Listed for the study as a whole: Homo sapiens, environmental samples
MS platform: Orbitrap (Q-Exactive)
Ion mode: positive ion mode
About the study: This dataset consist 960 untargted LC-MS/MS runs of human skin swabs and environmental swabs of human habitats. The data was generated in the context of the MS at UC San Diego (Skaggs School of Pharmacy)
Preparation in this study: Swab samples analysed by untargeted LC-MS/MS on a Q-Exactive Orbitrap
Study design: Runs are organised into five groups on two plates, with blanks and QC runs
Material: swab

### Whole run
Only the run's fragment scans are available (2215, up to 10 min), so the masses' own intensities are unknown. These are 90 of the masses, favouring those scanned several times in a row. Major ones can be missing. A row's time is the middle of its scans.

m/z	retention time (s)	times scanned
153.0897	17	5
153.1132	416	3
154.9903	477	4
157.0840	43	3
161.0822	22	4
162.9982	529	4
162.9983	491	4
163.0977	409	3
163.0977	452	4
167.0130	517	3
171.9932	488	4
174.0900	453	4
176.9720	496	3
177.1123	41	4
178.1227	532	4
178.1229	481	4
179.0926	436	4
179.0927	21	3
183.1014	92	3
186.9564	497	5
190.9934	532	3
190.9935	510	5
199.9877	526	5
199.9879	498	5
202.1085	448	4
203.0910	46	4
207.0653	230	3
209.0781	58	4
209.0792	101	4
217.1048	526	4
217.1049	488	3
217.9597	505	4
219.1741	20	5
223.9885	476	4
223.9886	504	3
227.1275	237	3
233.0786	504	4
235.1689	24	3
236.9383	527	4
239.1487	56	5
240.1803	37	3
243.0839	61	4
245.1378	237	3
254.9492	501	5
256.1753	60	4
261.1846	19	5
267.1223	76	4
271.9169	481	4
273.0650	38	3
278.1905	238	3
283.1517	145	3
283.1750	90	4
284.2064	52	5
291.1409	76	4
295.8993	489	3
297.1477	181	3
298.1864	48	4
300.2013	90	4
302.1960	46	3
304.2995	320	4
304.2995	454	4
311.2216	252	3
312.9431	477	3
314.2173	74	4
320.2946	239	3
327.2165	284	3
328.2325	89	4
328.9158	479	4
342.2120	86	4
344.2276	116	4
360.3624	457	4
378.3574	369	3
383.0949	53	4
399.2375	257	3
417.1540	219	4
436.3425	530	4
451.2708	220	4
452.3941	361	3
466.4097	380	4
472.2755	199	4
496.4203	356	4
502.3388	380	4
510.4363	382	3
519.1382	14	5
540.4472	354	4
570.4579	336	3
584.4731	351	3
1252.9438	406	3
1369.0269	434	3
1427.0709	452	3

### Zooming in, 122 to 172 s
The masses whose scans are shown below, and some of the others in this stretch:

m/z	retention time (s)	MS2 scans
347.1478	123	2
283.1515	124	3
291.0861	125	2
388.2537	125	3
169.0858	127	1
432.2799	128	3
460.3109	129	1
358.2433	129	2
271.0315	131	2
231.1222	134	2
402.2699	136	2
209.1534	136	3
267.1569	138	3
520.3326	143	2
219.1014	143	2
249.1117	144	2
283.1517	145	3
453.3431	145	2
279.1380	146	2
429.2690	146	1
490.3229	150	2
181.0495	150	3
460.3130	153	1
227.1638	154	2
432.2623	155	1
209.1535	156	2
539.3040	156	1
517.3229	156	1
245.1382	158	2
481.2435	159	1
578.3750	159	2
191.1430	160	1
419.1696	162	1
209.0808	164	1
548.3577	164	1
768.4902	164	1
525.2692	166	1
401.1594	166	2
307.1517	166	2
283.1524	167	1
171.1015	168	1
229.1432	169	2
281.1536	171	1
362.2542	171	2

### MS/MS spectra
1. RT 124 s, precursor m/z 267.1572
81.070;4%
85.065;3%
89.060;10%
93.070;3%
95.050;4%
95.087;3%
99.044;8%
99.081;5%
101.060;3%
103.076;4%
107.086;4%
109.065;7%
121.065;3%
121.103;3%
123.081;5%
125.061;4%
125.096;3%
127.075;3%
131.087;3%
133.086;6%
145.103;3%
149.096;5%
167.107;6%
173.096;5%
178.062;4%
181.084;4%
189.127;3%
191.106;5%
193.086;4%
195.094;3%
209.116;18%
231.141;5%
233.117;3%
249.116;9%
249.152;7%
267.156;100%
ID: Tentative composition C13H24NaO4+. This spectrum alone may not be enough to confirm it. (p = 0.61).
Peak formulas, by exact mass:
- 267.156: precursor
- 189.127: C13H17O+
- 181.084: C8H14NaO3+ (loss of C5H10O)
- 167.107: C10H15O2+
- 149.096: C10H13O+
- 127.075: C7H11O2+
- 125.096: C8H13O+
- 123.081: C8H11O+
- 121.065: C8H9O+
- 109.065: C7H9O+
- 107.086: C8H11+
- 103.076: C5H11O2+
- 101.060: C5H9O2+
- 99.081: C6H11O+
- 99.044: C5H7O2+
- 95.050: C6H7O+
- 93.070: C7H9+
- 89.060: C4H9O2+
- 85.065: C5H9O+
- 81.070: C6H9+

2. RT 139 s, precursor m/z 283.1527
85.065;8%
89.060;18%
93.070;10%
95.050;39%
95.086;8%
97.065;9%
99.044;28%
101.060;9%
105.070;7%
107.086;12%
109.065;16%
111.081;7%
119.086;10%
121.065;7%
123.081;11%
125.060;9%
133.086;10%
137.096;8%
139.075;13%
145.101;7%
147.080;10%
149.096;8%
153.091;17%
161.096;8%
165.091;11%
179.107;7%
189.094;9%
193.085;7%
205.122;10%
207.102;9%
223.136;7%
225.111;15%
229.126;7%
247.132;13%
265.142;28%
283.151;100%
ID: Neutral losses: H2O to 265.142, 2 H2O to 247.132, C6H10O4 to 137.096. By mass alone: 145.101 C11H13+, 137.096 C9H13O+, 125.060 C7H9O2+, 123.081 C8H11O+, 119.086 C9H11+, 111.081 C7H11O+, 109.065 C7H9O+, 107.086 C8H11+, 105.070 C8H9+, 101.060 C5H9O2+, 99.044 C5H7O2+, 97.065 C6H9O+, 95.086 C7H11+, 95.050 C6H7O+, 93.070 C7H9+, 89.060 C4H9O2+, 85.065 C5H9O+. Often a marker: 89.060 (polyethylene glycol unit); isomers are possible.

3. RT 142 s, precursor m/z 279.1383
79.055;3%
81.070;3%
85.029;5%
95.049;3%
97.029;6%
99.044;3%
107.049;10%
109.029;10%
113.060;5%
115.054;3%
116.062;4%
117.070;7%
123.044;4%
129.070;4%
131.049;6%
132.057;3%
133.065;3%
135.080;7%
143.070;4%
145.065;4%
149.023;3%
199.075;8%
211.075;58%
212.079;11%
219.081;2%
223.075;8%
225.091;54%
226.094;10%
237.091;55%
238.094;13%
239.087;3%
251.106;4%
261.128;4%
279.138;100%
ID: Likely formula C19H18O2 ([M+H]+, ion C19H19O2+). (p = 0.89).
Peak formulas, by exact mass:
- 279.138: precursor
- 261.128: C19H17O+ (loss of H2O)
- 251.106: C17H15O2+ (loss of C2H4)
- 237.091: C16H13O2+ (loss of C3H6)
- 225.091: C15H13O2+ (loss of C4H6)
- 223.075: C15H11O2+ (loss of C4H8)
- 219.081: C16H11O+ (loss of C3H8O)
- 211.075: C14H11O2+ (loss of C5H8)
- 199.075: C13H11O2+ (loss of C6H8)
- 145.065: C10H9O+
- 135.080: C9H11O+
- 133.065: C9H9O+
- 131.049: C9H7O+
- 129.070: C10H9+
- 123.044: C7H7O2+
- 117.070: C9H9+
- 115.054: C9H7+
- 113.060: C6H9O2+
- 109.029: C6H5O2+
- 107.049: C7H7O+
- 99.044: C5H7O2+
- 97.029: C5H5O2+
- 95.049: C6H7O+
- 85.029: C4H5O2+
- 81.070: C6H9+
- 79.055: C6H7+

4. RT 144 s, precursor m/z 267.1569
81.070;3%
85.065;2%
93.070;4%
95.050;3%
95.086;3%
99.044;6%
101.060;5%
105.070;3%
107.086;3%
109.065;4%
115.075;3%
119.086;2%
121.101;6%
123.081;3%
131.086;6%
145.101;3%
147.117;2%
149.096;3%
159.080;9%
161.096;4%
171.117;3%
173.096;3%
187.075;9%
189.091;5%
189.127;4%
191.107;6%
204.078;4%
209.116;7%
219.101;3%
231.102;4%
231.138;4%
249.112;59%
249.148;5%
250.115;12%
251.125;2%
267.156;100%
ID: Tentative composition C13H24NaO4+. This spectrum alone may not be enough to confirm it.

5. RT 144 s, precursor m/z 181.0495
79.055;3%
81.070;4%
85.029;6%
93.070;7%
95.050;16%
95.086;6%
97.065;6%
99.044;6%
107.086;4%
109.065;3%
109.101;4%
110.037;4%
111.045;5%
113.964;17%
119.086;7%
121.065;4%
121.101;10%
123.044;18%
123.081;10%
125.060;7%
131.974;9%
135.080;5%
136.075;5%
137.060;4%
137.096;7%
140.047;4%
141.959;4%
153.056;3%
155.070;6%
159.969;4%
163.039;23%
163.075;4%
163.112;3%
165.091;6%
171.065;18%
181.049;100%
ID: Composition C9H9O4+; not identified further. May be an in-source fragment.

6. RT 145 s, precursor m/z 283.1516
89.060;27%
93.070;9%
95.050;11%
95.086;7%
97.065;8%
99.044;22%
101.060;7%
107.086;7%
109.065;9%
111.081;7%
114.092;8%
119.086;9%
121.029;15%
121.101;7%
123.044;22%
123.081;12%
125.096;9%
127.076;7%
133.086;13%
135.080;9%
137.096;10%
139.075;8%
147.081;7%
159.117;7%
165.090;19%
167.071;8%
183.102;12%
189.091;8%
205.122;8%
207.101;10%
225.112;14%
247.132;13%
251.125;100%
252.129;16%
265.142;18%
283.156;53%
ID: Neutral losses: H2O to 265.142, CH4O to 251.125. By mass alone: 159.117 C12H15+, 127.076 C7H11O2+, 125.096 C8H13O+, 121.101 C9H13+, 119.086 C9H11+, 114.092 C6H12NO+, 111.081 C7H11O+, 107.086 C8H11+, 101.060 C5H9O2+, 99.044 C5H7O2+, 97.065 C6H9O+, 95.086 C7H11+, 93.070 C7H9+, 89.060 C4H9O2+. Often a marker: 89.060 (polyethylene glycol unit); isomers are possible. Ranked ion formulas (unconfirmed): C13H24NaO5+ 0.30.

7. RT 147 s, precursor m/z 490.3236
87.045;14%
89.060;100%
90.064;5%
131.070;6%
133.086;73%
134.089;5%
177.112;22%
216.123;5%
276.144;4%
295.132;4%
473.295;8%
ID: Tentative composition C21H48NO11+. (p = 0.61).
Ranked candidates for C21H44O11 [M+NH4]+:
- COCCOCCOCCOCCOCCOCCOCCOCCOCCOCCO: 37%
- not listed: 63%
Peak formulas, by exact mass:
- 473.295: C21H45O11+ (loss of NH3)
- 216.123: C10H18NO4+
- 177.112: C8H17O4+
- 131.070: C6H11O3+
- 89.060: C4H9O2+
- 87.045: C4H7O2+

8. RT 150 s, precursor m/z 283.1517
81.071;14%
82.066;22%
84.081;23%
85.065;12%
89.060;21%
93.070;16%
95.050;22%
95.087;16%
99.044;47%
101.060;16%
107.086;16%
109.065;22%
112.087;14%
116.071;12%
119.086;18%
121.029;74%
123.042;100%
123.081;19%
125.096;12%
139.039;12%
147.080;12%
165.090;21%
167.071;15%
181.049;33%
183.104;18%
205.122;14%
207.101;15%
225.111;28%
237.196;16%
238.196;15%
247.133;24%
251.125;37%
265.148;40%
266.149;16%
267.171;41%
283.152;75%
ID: Neutral losses: CH4O to 251.125. By mass alone: 125.096 C8H13O+, 119.086 C9H11+, 116.071 C5H10NO2+, 112.087 C5H10N3+, 107.086 C8H11+, 101.060 C5H9O2+, 99.044 C5H7O2+, 93.070 C7H9+, 89.060 C4H9O2+, 85.065 C5H9O+, 84.081 C5H10N+, 82.066 C5H8N+. Often a marker: 89.060 (polyethylene glycol unit), 84.081 (lysine or pipecolate immonium); isomers are possible.

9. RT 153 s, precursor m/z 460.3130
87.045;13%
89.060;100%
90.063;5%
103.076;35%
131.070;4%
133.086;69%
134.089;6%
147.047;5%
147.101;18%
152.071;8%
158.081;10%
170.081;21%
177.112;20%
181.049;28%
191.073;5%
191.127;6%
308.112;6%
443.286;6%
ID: Composition C20H46NO10+; not identified further. (p = 1.00).
Peak formulas, by exact mass:
- 443.286: C20H43O10+ (loss of NH3)
- 191.127: C9H19O4+
- 181.049: C9H9O4+
- 177.112: C8H17O4+
- 170.081: C8H12NO3+
- 158.081: C7H12NO3+
- 152.071: C8H10NO2+
- 147.101: C7H15O3+
- 131.070: C6H11O3+
- 103.076: C5H11O2+
- 89.060: C4H9O2+
- 87.045: C4H7O2+

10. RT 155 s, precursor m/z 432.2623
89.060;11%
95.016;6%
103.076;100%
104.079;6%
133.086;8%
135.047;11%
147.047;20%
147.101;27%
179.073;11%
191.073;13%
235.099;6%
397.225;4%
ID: By mass alone: 103.076 C5H11O2+, 89.060 C4H9O2+.

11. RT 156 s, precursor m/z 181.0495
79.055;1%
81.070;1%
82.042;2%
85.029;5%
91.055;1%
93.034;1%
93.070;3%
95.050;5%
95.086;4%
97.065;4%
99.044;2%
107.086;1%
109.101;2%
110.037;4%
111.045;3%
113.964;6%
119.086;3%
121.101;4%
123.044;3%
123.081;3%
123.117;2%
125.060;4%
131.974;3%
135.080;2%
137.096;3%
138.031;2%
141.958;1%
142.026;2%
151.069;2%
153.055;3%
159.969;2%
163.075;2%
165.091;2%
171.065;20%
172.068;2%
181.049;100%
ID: Tentatively Syringic acid, COc1cc(C(=O)O)cc(OC)c1O (C9H10O5, [M+H-H2O]+).

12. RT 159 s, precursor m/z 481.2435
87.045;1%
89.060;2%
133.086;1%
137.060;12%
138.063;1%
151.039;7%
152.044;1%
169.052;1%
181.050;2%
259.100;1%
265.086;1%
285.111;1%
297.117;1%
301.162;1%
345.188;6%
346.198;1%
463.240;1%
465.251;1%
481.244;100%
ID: By mass alone: 89.060 C4H9O2+, 87.045 C4H7O2+. Often a marker: 89.060 (polyethylene glycol unit); isomers are possible.

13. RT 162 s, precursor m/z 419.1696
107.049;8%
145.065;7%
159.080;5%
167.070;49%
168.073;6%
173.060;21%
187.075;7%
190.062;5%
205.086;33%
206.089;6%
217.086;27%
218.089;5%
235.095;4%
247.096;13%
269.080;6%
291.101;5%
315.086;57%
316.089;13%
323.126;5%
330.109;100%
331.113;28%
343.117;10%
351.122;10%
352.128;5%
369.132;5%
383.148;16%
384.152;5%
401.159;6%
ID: Likely syringaresinol, COc1cc(C2OCC3C(c4cc(OC)c(O)c(OC)c4)OCC23)cc(OC)c1O or a close isomer (C22H26O8, [M+H]+). (p = 0.80).
Ranked candidates for C22H26O8 [M+H]+:
- syringaresinol, COc1cc(C2OCC3C(c4cc(OC)c(O)c(OC)c4)OCC23)cc(OC)c1O: 44%
- not listed: 56%
Peak formulas, by exact mass:
- 401.159: C22H25O7+ (loss of H2O)
- 383.148: C22H23O6+ (loss of 2 H2O)
- 369.132: C21H21O6+
- 351.122: C21H19O5+
- 343.117: C19H19O6+ (loss of C3H8O2)
- 330.109: C18H18O6+•
- 315.086: C17H15O6+
- 291.101: C19H15O3+
- 269.080: C16H13O4+
- 247.096: C14H15O4+
- 217.086: C13H13O3+
- 205.086: C12H13O3+
- 187.075: C12H11O2+
- 173.060: C11H9O2+
- 167.070: C9H11O3+
- 159.080: C11H11O+
- 145.065: C10H9O+
- 107.049: C7H7O+

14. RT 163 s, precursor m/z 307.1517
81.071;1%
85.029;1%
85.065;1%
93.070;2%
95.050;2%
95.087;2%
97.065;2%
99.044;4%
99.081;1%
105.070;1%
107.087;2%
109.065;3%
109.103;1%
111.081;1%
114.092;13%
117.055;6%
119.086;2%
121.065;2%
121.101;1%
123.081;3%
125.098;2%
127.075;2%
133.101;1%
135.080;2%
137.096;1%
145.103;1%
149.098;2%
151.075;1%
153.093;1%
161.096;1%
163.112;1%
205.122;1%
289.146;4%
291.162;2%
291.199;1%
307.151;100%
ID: Likely formula C15H24O5 ([M+Na]+, ion C15H24NaO5+). (p = 0.78).
Peak formulas, by exact mass:
- 307.151: precursor
- 205.122: C13H17O2+
- 163.112: C11H15O+
- 161.096: C11H13O+
- 151.075: C9H11O2+
- 137.096: C9H13O+
- 135.080: C9H11O+
- 127.075: C7H11O2+
- 123.081: C8H11O+
- 121.101: C9H13+
- 121.065: C8H9O+
- 119.086: C9H11+
- 117.055: C5H9O3+
- 111.081: C7H11O+
- 109.065: C7H9O+
- 105.070: C8H9+
- 99.081: C6H11O+
- 99.044: C5H7O2+
- 97.065: C6H9O+
- 95.050: C6H7O+
- 93.070: C7H9+
- 85.065: C5H9O+
- 85.029: C4H5O2+
- 81.071: C6H9+

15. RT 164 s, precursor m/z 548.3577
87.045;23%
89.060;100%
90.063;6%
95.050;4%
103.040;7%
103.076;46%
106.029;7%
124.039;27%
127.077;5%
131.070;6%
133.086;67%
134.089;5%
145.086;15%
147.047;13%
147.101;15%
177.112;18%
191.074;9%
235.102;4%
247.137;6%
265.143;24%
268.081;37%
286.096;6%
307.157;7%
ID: Ranked ion formulas (unconfirmed): C31H50NO7+ 0.73. Assuming C31H50NO7+: peaks explained: 268.081 C12H14NO6+, 265.143 C15H21O4+, 147.101 C7H15O3+, 145.086 C7H13O3+, 131.070 C6H11O3+, 124.039 C6H6NO2+, 106.029 C6H4NO+, 103.076 C5H11O2+, 103.040 C4H7O3+, 87.045 C4H7O2+.

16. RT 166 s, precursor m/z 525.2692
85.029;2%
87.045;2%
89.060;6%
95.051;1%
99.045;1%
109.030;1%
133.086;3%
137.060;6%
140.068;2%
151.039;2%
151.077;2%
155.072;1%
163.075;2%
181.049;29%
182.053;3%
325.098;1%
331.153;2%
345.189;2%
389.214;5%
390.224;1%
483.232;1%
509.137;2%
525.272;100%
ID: By mass alone: 89.060 C4H9O2+, 87.045 C4H7O2+, 85.029 C4H5O2+. Often a marker: 89.060 (polyethylene glycol unit); isomers are possible.

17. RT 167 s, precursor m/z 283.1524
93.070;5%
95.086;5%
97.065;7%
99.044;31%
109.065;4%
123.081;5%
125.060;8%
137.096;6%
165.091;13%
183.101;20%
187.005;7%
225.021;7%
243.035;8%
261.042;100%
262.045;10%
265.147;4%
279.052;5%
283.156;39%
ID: Tentative composition C15H23O5+. A better scan would help confirm this. Some main peaks are unassigned, so the spectrum may be mixed.

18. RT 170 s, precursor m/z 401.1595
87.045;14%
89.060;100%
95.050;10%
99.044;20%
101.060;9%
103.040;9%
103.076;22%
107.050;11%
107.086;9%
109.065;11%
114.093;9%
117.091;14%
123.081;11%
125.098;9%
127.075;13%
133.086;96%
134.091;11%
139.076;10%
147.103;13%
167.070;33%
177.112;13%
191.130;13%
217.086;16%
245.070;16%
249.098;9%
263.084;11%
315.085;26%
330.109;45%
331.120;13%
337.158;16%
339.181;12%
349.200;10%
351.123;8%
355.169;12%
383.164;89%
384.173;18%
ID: Elutes with scan 13, and the two masses fit one molecule, C22H26O8, as [M+H]+ there and [M+H-H2O]+ here. So this ion is probably C22H25O7+.
Ranked candidates:
- syringaresinol, COc1cc(C2OCC3C(c4cc(OC)c(O)c(OC)c4)OCC23)cc(OC)c1O as [M+H-H2O]+: 22%
- C=C1C(=C)C(c2cc(OC)c(O)c(OC)c2)OC1c1cc(OC)c(O)c(OC)c1 as [M+H]+: 4%
- not listed: 74%
Peak formulas, by exact mass:
- 351.123: C21H19O5+
- 330.109: C18H18O6+•
- 315.085: C17H15O6+ (loss of C5H10O)
- 249.098: C10H17O7+
- 217.086: C13H13O3+
- 177.112: C8H17O4+
- 167.070: C9H11O3+
- 139.076: C8H11O2+
- 127.075: C7H11O2+
- 123.081: C8H11O+
- 117.091: C6H13O2+
- 109.065: C7H9O+
- 107.086: C8H11+
- 107.050: C7H7O+
- 103.076: C5H11O2+
- 103.040: C4H7O3+
- 101.060: C5H9O2+
- 99.044: C5H7O2+
- 95.050: C6H7O+
- 89.060: C4H9O2+
- 87.045: C4H7O2+

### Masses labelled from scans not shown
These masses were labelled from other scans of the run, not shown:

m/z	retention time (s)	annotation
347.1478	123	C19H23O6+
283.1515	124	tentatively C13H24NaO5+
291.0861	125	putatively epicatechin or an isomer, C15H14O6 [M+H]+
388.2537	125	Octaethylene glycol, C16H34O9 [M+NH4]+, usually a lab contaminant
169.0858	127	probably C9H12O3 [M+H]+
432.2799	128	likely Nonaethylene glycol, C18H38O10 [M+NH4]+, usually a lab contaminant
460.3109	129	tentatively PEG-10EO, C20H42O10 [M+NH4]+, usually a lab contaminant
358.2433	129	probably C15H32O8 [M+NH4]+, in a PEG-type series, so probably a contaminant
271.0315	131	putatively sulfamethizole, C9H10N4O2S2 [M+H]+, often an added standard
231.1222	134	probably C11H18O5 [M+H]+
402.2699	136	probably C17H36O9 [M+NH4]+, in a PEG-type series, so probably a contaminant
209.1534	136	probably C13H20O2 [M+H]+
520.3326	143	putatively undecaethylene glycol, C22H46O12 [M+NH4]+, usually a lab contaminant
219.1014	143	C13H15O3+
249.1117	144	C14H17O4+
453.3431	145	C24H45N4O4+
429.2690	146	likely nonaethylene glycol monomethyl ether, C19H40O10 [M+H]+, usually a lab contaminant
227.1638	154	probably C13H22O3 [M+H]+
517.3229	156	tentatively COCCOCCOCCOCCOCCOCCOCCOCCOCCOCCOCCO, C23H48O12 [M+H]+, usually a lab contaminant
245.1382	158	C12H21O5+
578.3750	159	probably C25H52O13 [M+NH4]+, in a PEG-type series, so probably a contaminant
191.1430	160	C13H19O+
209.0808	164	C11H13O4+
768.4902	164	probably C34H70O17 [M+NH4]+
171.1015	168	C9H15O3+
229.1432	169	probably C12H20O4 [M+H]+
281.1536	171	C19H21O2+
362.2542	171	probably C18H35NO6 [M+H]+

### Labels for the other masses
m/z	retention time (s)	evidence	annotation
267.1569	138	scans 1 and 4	tentatively C13H24NaO4+
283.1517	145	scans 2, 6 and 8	unknown
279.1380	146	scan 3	probably C19H18O2 [M+H]+
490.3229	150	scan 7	tentatively C21H48NO11+, in a PEG-type series, so probably a contaminant
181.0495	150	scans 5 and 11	tentatively Syringic acid, C9H10O5 [M+H-H2O]+
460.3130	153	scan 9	C20H46NO10+
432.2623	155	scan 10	unknown
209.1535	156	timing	probably [M+H-H2O]+ of the molecule that gives 227.1638 (C13H22O3)
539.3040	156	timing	probably [M+Na]+ of the molecule that gives 517.3229 (tentatively COCCOCCOCCOCCOCCOCCOCCOCCOCCOCCOCCO), usually a lab contaminant
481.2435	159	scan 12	unknown
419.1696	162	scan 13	likely syringaresinol or an isomer, C22H26O8 [M+H]+
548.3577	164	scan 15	unknown
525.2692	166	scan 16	unknown
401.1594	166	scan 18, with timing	probably [M+H-H2O]+ of the molecule that gives 419.1696 (likely syringaresinol or an isomer)
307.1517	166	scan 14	probably C15H24O5 [M+Na]+
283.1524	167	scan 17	tentatively C15H23O5+ (the spectrum may be mixed)

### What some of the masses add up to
- At 154 s, 2 masses probably come from one molecule, C13H22O3: 227.1638 [M+H]+ and 209.1535 [M+H-H2O]+.
- At 156 s, 2 masses probably come from one molecule, tentatively COCCOCCOCCOCCOCCOCCOCCOCCOCCOCCOCCO (C23H48O12), usually a lab contaminant: 517.3229 [M+H]+ and 539.3040 [M+Na]+.
- At 162 s, 2 masses probably come from one molecule, likely syringaresinol or an isomer (C22H26O8): 419.1696 [M+H]+ and 401.1594 [M+H-H2O]+.